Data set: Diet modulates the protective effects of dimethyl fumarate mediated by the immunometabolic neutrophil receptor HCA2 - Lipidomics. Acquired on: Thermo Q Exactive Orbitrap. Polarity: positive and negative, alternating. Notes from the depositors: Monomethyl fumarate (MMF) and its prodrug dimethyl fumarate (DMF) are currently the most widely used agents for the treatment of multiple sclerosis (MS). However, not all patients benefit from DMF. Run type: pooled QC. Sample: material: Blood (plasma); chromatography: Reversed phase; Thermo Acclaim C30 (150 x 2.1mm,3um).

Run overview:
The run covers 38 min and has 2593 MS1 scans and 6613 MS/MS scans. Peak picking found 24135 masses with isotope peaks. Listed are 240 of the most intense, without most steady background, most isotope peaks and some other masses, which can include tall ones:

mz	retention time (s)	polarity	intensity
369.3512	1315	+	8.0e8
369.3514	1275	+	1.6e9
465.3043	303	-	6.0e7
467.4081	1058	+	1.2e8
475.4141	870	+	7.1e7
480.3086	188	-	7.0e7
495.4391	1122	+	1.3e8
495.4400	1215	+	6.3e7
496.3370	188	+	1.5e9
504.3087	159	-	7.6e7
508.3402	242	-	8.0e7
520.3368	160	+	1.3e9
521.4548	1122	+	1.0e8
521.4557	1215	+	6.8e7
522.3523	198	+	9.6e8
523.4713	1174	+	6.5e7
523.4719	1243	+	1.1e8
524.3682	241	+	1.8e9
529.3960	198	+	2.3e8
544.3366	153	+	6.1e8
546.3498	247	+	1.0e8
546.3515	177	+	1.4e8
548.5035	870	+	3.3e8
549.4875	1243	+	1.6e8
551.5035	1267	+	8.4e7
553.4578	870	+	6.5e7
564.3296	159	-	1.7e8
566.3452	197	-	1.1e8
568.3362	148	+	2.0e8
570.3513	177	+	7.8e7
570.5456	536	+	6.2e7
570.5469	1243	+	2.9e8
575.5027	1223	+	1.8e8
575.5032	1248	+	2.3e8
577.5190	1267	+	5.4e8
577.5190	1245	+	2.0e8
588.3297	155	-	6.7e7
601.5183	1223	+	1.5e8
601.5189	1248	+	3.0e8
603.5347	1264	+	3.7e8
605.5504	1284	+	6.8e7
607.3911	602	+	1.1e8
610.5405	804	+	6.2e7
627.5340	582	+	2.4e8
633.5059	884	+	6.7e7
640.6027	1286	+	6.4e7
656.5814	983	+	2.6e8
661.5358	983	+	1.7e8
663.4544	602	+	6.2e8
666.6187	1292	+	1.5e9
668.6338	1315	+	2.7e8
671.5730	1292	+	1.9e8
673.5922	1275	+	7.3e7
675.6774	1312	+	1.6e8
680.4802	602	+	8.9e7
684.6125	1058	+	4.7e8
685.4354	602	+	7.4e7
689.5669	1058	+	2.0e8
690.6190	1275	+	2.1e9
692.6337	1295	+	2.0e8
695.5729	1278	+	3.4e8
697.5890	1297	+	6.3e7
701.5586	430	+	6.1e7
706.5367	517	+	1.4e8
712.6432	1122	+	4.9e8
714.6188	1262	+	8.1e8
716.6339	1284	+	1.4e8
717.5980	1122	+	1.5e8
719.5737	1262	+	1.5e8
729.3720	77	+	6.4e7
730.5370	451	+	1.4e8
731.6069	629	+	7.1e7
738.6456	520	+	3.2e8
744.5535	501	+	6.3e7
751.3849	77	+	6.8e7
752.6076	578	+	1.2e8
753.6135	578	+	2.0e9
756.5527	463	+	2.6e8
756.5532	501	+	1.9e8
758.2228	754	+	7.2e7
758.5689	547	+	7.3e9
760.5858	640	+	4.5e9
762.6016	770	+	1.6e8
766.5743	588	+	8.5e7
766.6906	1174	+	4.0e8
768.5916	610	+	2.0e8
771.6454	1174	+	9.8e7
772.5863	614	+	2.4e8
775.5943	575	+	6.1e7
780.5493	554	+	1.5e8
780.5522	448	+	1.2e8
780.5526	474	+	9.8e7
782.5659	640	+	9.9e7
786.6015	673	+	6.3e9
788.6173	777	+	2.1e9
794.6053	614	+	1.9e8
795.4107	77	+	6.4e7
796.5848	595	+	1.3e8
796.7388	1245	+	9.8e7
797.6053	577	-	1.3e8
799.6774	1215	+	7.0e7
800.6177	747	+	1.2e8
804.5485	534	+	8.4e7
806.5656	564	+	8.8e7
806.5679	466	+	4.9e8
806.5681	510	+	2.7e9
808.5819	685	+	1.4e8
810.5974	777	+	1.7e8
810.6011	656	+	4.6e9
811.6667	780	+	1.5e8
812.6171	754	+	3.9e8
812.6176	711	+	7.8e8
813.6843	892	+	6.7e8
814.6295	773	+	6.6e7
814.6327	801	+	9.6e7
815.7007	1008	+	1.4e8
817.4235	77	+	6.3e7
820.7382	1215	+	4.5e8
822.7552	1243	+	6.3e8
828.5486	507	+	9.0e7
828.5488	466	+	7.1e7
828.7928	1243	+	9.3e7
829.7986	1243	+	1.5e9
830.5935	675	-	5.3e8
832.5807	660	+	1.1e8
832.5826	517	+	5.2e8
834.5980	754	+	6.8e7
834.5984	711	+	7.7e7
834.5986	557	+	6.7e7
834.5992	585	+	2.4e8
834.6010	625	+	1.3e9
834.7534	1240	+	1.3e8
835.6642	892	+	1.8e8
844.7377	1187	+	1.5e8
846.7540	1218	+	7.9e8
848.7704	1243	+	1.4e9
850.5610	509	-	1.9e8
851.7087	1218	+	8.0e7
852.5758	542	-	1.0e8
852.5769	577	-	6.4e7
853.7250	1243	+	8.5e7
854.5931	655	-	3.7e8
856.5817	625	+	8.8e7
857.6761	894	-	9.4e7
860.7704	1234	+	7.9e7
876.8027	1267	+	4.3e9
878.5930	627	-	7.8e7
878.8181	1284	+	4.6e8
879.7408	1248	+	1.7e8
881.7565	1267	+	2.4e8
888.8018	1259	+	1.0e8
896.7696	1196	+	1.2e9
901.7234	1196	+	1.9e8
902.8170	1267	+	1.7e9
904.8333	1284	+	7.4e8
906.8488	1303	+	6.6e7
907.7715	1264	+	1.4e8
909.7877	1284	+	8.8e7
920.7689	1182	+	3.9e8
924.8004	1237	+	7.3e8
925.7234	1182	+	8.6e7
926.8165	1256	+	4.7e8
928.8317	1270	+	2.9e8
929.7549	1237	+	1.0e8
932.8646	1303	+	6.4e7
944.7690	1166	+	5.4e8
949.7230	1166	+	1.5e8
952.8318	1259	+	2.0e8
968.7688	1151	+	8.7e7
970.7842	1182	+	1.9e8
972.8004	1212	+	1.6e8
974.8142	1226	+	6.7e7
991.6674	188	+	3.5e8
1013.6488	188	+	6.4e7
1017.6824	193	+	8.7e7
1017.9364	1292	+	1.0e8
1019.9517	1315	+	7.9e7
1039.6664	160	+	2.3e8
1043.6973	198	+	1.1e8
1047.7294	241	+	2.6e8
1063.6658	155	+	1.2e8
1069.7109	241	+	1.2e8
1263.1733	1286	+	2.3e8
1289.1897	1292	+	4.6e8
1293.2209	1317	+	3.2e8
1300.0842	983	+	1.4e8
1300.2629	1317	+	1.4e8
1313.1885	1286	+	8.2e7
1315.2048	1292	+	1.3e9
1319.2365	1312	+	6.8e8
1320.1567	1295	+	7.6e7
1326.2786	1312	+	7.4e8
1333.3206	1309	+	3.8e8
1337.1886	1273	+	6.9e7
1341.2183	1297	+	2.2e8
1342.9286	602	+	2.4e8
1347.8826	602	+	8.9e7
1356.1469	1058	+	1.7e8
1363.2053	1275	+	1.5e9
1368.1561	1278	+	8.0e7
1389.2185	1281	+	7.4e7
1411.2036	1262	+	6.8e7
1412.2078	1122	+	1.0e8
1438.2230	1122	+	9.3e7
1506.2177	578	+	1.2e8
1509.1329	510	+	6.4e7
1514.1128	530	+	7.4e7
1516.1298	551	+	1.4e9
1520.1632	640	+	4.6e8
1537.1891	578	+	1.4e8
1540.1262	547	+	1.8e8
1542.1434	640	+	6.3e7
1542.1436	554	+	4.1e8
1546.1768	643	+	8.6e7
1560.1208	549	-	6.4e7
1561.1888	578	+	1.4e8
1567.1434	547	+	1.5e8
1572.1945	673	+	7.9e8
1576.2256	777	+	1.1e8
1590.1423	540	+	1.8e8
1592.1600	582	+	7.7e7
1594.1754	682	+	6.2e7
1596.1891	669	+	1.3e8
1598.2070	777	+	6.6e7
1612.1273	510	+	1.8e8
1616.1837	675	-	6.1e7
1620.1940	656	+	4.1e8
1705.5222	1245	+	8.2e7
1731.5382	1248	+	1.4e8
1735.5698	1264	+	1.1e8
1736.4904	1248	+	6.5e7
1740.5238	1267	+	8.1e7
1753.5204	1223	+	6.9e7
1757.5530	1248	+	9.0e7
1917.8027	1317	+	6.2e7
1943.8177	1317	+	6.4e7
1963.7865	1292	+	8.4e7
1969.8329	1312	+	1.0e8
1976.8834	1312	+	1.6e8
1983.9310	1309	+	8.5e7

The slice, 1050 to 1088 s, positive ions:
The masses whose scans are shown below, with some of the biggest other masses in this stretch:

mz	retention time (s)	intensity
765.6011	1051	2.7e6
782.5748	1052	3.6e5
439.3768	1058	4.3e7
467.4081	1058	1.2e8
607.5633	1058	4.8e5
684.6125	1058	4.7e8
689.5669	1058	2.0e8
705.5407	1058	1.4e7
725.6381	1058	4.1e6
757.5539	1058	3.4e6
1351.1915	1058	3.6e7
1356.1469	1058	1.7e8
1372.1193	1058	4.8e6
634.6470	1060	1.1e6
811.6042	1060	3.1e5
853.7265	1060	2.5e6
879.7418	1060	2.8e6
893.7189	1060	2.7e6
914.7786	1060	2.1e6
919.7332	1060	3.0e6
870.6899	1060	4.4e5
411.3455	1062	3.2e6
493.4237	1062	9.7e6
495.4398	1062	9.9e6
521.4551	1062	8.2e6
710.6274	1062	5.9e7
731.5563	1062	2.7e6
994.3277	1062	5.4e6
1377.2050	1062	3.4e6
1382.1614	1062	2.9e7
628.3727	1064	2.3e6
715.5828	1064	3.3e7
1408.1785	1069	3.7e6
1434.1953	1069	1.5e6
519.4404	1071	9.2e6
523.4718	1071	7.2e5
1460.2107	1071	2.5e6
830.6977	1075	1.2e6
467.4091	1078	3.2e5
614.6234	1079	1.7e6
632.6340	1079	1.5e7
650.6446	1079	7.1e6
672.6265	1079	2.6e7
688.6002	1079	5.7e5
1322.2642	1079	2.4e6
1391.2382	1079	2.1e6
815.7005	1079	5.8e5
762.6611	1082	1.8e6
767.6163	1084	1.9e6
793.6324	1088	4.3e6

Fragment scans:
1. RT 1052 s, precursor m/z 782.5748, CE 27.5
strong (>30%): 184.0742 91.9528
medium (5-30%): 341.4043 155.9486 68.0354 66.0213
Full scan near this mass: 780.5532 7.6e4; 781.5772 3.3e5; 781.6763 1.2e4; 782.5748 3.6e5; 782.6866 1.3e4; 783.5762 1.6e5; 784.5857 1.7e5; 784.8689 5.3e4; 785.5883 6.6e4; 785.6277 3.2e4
C44H81NO8P+; most likely C44H80NO8P as [M+H]+. No structure assigned. This scan alone may not settle the call.
Peak assignments:
184.0742 C5H15NO4P+

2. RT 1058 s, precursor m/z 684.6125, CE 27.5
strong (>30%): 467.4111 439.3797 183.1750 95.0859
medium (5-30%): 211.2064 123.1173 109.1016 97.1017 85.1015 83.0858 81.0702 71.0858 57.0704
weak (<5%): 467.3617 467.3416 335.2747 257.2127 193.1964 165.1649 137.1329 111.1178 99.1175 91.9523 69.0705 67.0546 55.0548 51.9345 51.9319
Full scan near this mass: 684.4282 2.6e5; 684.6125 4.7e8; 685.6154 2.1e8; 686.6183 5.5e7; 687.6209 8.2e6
triacylglycerol; TG 38:0; C41H78O6; [M+NH4]+. Sum composition; the individual chains are not resolved.
Peak assignments:
57.0704 C4H9+
67.0546 C5H7+
71.0858 C5H11+
81.0702 C6H9+
83.0858 C6H11+
85.1015 C6H13+
95.0859 C7H11+
97.1017 C7H13+
109.1016 C8H13+
123.1173 C9H15+
183.1750 C12H23O+
211.2064 C14H27O+
439.3797 C27H51O4+
467.4111 C29H55O4+

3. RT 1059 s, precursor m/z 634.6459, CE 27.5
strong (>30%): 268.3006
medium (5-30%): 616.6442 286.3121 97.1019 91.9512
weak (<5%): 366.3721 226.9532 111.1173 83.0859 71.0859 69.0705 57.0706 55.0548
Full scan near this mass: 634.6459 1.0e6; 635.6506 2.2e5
C42H84NO2+; most likely C42H83NO2 as [M+H]+. No structure assigned.
Peak assignments:
57.0706 C4H9+
83.0859 C6H11+
97.1019 C7H13+
268.3006 C18H38N+
286.3121 C18H40NO+
616.6442 C42H82NO+ loss of H2O

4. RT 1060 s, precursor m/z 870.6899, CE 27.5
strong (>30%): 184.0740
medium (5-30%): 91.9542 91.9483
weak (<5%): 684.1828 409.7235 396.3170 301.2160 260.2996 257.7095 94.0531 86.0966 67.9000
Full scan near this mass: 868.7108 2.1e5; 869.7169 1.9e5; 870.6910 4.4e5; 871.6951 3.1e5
PC 42:2, C50H96NO8P, [M+H]+; phosphatidylcholine by its class-specific fragments. Only the total of carbons and double bonds is known.
Peak assignments:
86.0966 C5H12N+
184.0740 C5H15NO4P+

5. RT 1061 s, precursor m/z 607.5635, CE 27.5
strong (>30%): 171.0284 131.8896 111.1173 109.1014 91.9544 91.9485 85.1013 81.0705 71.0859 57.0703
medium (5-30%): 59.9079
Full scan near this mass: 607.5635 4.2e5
Tentative composition C39H75O4+.
Peak assignments:
57.0703 C4H9+
71.0859 C5H11+
81.0705 C6H9+
85.1013 C6H13+
109.1014 C8H13+
111.1173 C8H15+

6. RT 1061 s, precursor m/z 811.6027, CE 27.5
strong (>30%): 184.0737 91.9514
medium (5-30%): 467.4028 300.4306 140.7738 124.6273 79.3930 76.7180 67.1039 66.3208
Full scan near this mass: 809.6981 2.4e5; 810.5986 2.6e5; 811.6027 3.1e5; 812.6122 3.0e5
Ion formula C46H85NO8P+; adduct and structure open. The selected precursor is its M+1 isotope peak.

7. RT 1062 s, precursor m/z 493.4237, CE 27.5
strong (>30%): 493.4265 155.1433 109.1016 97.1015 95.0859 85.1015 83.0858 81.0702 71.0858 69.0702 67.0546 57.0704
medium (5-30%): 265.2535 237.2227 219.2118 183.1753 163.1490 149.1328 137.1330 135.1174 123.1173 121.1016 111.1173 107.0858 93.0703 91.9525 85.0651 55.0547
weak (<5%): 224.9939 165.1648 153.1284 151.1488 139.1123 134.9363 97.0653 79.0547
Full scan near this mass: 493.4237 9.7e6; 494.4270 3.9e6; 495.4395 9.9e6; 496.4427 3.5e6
Ion formula C31H57O4+; adduct and structure open. Class: Glycerolipids.
Peak assignments:
55.0547 C4H7+
57.0704 C4H9+
67.0546 C5H7+
69.0702 C5H9+
71.0858 C5H11+
79.0547 C6H7+
81.0702 C6H9+
83.0858 C6H11+
85.0651 C5H9O+
85.1015 C6H13+
93.0703 C7H9+
95.0859 C7H11+
97.1015 C7H13+
107.0858 C8H11+
109.1016 C8H13+
111.1173 C8H15+
121.1016 C9H13+
123.1173 C9H15+
135.1174 C10H15+
137.1330 C10H17+
139.1123 C9H15O+
149.1328 C11H17+
155.1433 C10H19O+
163.1490 C12H19+
183.1753 C12H23O+
219.2118 C16H27+
237.2227 C16H29O+
265.2535 C18H33O+
493.4265 precursor

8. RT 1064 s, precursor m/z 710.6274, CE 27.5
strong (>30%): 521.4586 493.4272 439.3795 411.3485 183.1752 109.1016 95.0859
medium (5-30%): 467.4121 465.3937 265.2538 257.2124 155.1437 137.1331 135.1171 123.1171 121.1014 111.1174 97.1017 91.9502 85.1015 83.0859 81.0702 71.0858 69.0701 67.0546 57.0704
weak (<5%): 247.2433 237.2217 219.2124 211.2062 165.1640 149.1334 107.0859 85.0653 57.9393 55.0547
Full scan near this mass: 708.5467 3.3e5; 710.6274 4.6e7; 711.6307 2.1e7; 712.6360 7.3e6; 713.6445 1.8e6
Lipid: TG 40:1 (C43H80O6, [M+NH4]+).
Peak assignments:
57.0704 C4H9+
67.0546 C5H7+
69.0701 C5H9+
71.0858 C5H11+
81.0702 C6H9+
83.0859 C6H11+
85.1015 C6H13+
95.0859 C7H11+
97.1017 C7H13+
107.0859 C8H11+
109.1016 C8H13+
111.1174 C8H15+
121.1014 C9H13+
123.1171 C9H15+
135.1171 C10H15+
137.1331 C10H17+
155.1437 C10H19O+
183.1752 C12H23O+
247.2433 C18H31+
257.2124 C15H29O3+
265.2538 C18H33O+
411.3485 C25H47O4+
439.3795 C27H51O4+
465.3937 C29H53O4+
467.4121 C29H55O4+
493.4272 C31H57O4+
521.4586 C33H61O4+

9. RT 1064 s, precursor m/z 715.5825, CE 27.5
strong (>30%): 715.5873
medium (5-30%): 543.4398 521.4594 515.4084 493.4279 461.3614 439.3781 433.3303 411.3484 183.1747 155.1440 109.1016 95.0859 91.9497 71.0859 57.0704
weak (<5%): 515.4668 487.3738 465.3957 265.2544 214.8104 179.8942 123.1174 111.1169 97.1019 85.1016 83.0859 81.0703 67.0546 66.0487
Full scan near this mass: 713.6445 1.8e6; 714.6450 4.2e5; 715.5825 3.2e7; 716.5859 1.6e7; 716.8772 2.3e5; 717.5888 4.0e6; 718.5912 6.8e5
Appears at about the same time as scan 8, and the two masses fit one molecule, C43H80O6, as [M+NH4]+ there and [M+Na]+ here. The ion is then C43H80NaO6+.
Peak assignments:
57.0704 C4H9+
67.0546 C5H7+
71.0859 C5H11+
81.0703 C6H9+
83.0859 C6H11+
85.1016 C6H13+
95.0859 C7H11+
97.1019 C7H13+
109.1016 C8H13+
111.1169 C8H15+
123.1174 C9H15+
155.1440 C10H19O+
183.1747 C12H23O+
265.2544 C18H33O+
487.3738 C29H52NaO4+
515.4084 C31H56NaO4+
515.4668 C31H63O5+
543.4398 C33H60NaO4+
715.5873 precursor

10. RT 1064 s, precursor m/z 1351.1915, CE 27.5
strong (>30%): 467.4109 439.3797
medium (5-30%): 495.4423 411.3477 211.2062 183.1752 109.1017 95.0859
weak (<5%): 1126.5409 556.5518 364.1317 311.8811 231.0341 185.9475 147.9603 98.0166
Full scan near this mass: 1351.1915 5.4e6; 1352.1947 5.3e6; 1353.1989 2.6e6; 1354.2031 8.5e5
Comes out with scan 2, and together they fit one molecule, C41H78O6, as [M+NH4]+ there and [2M+NH4]+ here. So this ion is probably C82H160NO12+.
Peak assignments:
95.0859 C7H11+
109.1017 C8H13+
183.1752 C12H23O+
211.2062 C14H27O+
411.3477 C25H47O4+
439.3797 C27H51O4+
467.4109 C29H55O4+
495.4423 C31H59O4+

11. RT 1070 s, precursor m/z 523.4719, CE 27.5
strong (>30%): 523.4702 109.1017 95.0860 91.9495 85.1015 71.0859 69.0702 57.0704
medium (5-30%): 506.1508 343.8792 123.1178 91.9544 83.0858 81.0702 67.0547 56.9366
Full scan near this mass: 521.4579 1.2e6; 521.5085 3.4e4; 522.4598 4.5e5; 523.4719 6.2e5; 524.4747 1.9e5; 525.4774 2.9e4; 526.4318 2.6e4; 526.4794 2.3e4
C33H63O4+; most likely C33H64O5 as [M+H-H2O]+. No structure assigned. Class: Glycerolipids.
Peak assignments:
57.0704 C4H9+
67.0547 C5H7+
69.0702 C5H9+
71.0859 C5H11+
81.0702 C6H9+
83.0858 C6H11+
85.1015 C6H13+
95.0860 C7H11+
109.1017 C8H13+
123.1178 C9H15+
523.4702 precursor

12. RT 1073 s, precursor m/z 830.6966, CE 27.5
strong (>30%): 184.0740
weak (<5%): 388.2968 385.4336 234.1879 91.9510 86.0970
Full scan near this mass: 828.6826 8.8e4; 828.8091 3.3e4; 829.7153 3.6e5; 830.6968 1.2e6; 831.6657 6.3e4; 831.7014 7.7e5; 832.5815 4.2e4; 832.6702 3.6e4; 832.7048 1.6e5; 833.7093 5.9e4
[M+H]+ of PC O-40:1, C48H96NO7P (rule-based lipid annotation).
Peak assignments:
184.0740 C5H15NO4P+

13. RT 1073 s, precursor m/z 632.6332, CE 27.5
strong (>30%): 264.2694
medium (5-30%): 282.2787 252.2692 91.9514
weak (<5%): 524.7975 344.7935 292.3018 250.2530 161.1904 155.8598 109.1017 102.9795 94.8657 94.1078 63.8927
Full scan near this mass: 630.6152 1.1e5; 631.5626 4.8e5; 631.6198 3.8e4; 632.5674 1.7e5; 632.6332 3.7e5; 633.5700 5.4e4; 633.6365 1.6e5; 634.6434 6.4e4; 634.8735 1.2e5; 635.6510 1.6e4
The fragments point to ceramide: Cer 18:1;O2/24:0, C42H83NO3, [M+H-H2O]+. Double-bond positions are not determined.
Peak assignments:
252.2692 C17H34N+
264.2694 C18H34N+
282.2787 C18H36NO+
292.3018 C20H38N+

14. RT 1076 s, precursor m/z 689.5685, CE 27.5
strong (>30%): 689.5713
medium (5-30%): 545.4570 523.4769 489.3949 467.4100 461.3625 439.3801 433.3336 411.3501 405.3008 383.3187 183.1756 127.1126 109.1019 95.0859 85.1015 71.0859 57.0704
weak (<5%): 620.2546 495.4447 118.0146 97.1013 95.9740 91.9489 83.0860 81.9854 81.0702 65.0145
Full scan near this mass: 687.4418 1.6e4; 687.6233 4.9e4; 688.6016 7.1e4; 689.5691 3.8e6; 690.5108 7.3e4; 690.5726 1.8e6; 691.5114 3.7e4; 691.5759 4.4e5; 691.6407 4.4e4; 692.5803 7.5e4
This mass peaks at the same time as that of scan 2, and together they fit one molecule, C41H78O6, as [M+NH4]+ there and [M+Na]+ here. That would make the ion C41H78NaO6+.
Peak assignments:
57.0704 C4H9+
71.0859 C5H11+
81.0702 C6H9+
83.0860 C6H11+
85.1015 C6H13+
95.0859 C7H11+
97.1013 C7H13+
109.1019 C8H13+
127.1126 C8H15O+
183.1756 C12H23O+
383.3187 C23H43O4+
405.3008 C23H42NaO4+
411.3501 C25H47O4+
433.3336 C25H46NaO4+
461.3625 C27H50NaO4+
489.3949 C29H54NaO4+
495.4447 C31H59O4+
523.4769 C33H63O4+
545.4570 C33H62NaO4+
689.5713 precursor

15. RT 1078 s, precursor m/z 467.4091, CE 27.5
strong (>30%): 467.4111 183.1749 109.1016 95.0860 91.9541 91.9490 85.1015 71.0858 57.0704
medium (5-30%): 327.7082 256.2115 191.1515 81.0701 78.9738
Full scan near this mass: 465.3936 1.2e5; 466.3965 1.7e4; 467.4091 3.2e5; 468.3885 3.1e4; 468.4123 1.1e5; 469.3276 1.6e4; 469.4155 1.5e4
Tentative composition C29H55O4+.
Peak assignments:
57.0704 C4H9+
71.0858 C5H11+
81.0701 C6H9+
85.1015 C6H13+
95.0860 C7H11+
109.1016 C8H13+
183.1749 C12H23O+
467.4111 precursor

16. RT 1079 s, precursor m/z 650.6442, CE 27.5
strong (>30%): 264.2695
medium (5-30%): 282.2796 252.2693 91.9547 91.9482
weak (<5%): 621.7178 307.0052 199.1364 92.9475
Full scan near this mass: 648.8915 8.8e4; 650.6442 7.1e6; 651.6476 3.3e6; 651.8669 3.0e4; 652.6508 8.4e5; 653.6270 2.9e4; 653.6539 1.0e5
Level 3: Cer 18:1;O2/24:0 | C42H83NO3 | [M+H]+.
Peak assignments:
252.2693 C17H34N+
264.2695 C18H34N+
282.2796 C18H36NO+

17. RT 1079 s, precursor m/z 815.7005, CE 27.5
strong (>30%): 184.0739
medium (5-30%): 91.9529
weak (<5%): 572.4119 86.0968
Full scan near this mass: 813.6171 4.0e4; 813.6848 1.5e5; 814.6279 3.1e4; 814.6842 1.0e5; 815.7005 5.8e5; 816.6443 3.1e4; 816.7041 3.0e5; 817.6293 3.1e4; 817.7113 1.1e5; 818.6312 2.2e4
C47H96N2O6P+; most likely C47H95N2O6P as [M+H]+. No structure assigned.
Peak assignments:
184.0739 C5H15NO4P+

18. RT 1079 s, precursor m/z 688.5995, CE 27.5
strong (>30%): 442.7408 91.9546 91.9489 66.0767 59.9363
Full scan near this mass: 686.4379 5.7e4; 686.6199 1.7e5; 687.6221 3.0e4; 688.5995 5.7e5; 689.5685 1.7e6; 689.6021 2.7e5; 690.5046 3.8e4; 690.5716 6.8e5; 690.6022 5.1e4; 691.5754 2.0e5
Elutes with scan 16, and together they fit one molecule, C42H83NO3, as [M+H]+ there and [M+K]+ here. That would make the ion C42H83KNO3+.

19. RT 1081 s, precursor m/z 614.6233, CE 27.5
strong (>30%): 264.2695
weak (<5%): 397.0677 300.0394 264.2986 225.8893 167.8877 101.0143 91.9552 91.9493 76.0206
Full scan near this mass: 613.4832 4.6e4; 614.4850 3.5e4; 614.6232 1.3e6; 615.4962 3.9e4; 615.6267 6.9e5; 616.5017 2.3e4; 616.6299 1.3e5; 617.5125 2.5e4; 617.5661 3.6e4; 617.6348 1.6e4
C42H80NO+; most likely C42H83NO3 as [M+H-2H2O]+. No structure assigned. This scan alone may not settle the call.
Peak assignments:
264.2695 C18H34N+

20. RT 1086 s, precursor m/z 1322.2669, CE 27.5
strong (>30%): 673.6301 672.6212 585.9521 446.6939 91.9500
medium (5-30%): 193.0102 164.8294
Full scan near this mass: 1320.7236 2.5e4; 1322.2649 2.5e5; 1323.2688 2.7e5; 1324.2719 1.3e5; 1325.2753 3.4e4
This mass peaks at the same time as that of scan 13, and together they fit one molecule, C42H83NO3, as [M+H-H2O]+ there and [2M+Na]+ here. That would make the ion C84H166N2NaO6+.

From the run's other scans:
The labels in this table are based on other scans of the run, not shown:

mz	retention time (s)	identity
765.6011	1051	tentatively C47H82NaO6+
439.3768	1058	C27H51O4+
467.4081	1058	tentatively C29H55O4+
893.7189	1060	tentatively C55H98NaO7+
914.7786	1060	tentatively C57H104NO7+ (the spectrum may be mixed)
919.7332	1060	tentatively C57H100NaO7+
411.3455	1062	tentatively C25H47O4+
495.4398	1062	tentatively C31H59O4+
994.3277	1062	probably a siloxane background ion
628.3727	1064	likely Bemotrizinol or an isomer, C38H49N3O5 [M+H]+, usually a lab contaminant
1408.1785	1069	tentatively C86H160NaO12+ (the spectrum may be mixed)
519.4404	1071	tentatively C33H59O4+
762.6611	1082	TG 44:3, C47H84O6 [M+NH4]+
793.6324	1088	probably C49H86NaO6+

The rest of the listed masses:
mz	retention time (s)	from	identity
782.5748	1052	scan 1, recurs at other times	probably C44H80NO8P [M+H]+ (perhaps background, or a peak's tail)
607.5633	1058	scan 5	tentatively C39H75O4+
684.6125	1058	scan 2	TG 38:0, C41H78O6 [M+NH4]+
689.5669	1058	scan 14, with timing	probably [M+Na]+ of the molecule that gives 684.6125 (TG 38:0)
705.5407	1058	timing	probably [M+K]+ of the molecule that gives 684.6125 (TG 38:0)
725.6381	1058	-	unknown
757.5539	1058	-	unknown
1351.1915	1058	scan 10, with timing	probably [2M+NH4]+ of the molecule that gives 684.6125 (TG 38:0)
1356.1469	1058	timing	probably [2M+Na]+ of the molecule that gives 684.6125 (TG 38:0)
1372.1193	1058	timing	probably [2M+K]+ of the molecule that gives 684.6125 (TG 38:0)
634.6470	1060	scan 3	probably C42H83NO2 [M+H]+
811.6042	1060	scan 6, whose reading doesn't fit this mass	unknown
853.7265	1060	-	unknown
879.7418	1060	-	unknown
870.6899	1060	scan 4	PC 42:2, C50H96NO8P [M+H]+
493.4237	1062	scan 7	C31H57O4+
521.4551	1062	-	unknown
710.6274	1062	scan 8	TG 40:1, C43H80O6 [M+NH4]+
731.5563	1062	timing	probably [M+K]+ of the molecule that gives 710.6274 (TG 40:1)
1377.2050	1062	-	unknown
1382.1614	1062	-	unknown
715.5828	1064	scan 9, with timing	probably [M+Na]+ of the molecule that gives 710.6274 (TG 40:1)
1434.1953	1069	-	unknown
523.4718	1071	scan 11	probably C33H64O5 [M+H-H2O]+
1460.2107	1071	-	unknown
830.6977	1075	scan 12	PC O-40:1, C48H96NO7P [M+H]+
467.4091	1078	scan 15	tentatively C29H55O4+
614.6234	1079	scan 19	probably C42H83NO3 [M+H-2H2O]+
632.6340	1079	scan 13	Cer 18:1;O2/24:0, C42H83NO3 [M+H-H2O]+
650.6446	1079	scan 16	Cer 18:1;O2/24:0, C42H83NO3 [M+H]+
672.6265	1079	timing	probably [M+Na]+ of the molecule that gives 650.6446 (Cer 18:1;O2/24:0)
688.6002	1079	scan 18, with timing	probably [M+K]+ of the molecule that gives 650.6446 (Cer 18:1;O2/24:0)
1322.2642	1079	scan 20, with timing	probably [2M+Na]+ of the molecule that gives 650.6446 (Cer 18:1;O2/24:0)
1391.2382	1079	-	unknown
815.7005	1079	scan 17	probably C47H95N2O6P [M+H]+
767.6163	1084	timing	probably [M+Na]+ of the molecule that gives 762.6611 (TG 44:3)

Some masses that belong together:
- At 1058 s, 6 masses probably come from one molecule, TG 38:0 (C41H78O6): 684.6125 [M+NH4]+, 689.5669 [M+Na]+, 705.5407 [M+K]+, 1356.1469 [2M+Na]+, 1351.1915 [2M+NH4]+ and 1372.1193 [2M+K]+.
- At 1062 s, 3 masses probably come from one molecule, TG 40:1 (C43H80O6): 710.6274 [M+NH4]+, 715.5828 [M+Na]+ and 731.5563 [M+K]+.
- At 1079 s, 4 masses probably come from one molecule, Cer 18:1;O2/24:0 (C42H83NO3): 650.6446 [M+H]+, 672.6265 [M+Na]+, 688.6002 [M+K]+ and 1322.2642 [2M+Na]+.
- At 1082 s, 2 masses probably come from one molecule, TG 44:3 (C47H84O6): 762.6611 [M+NH4]+ and 767.6163 [M+Na]+.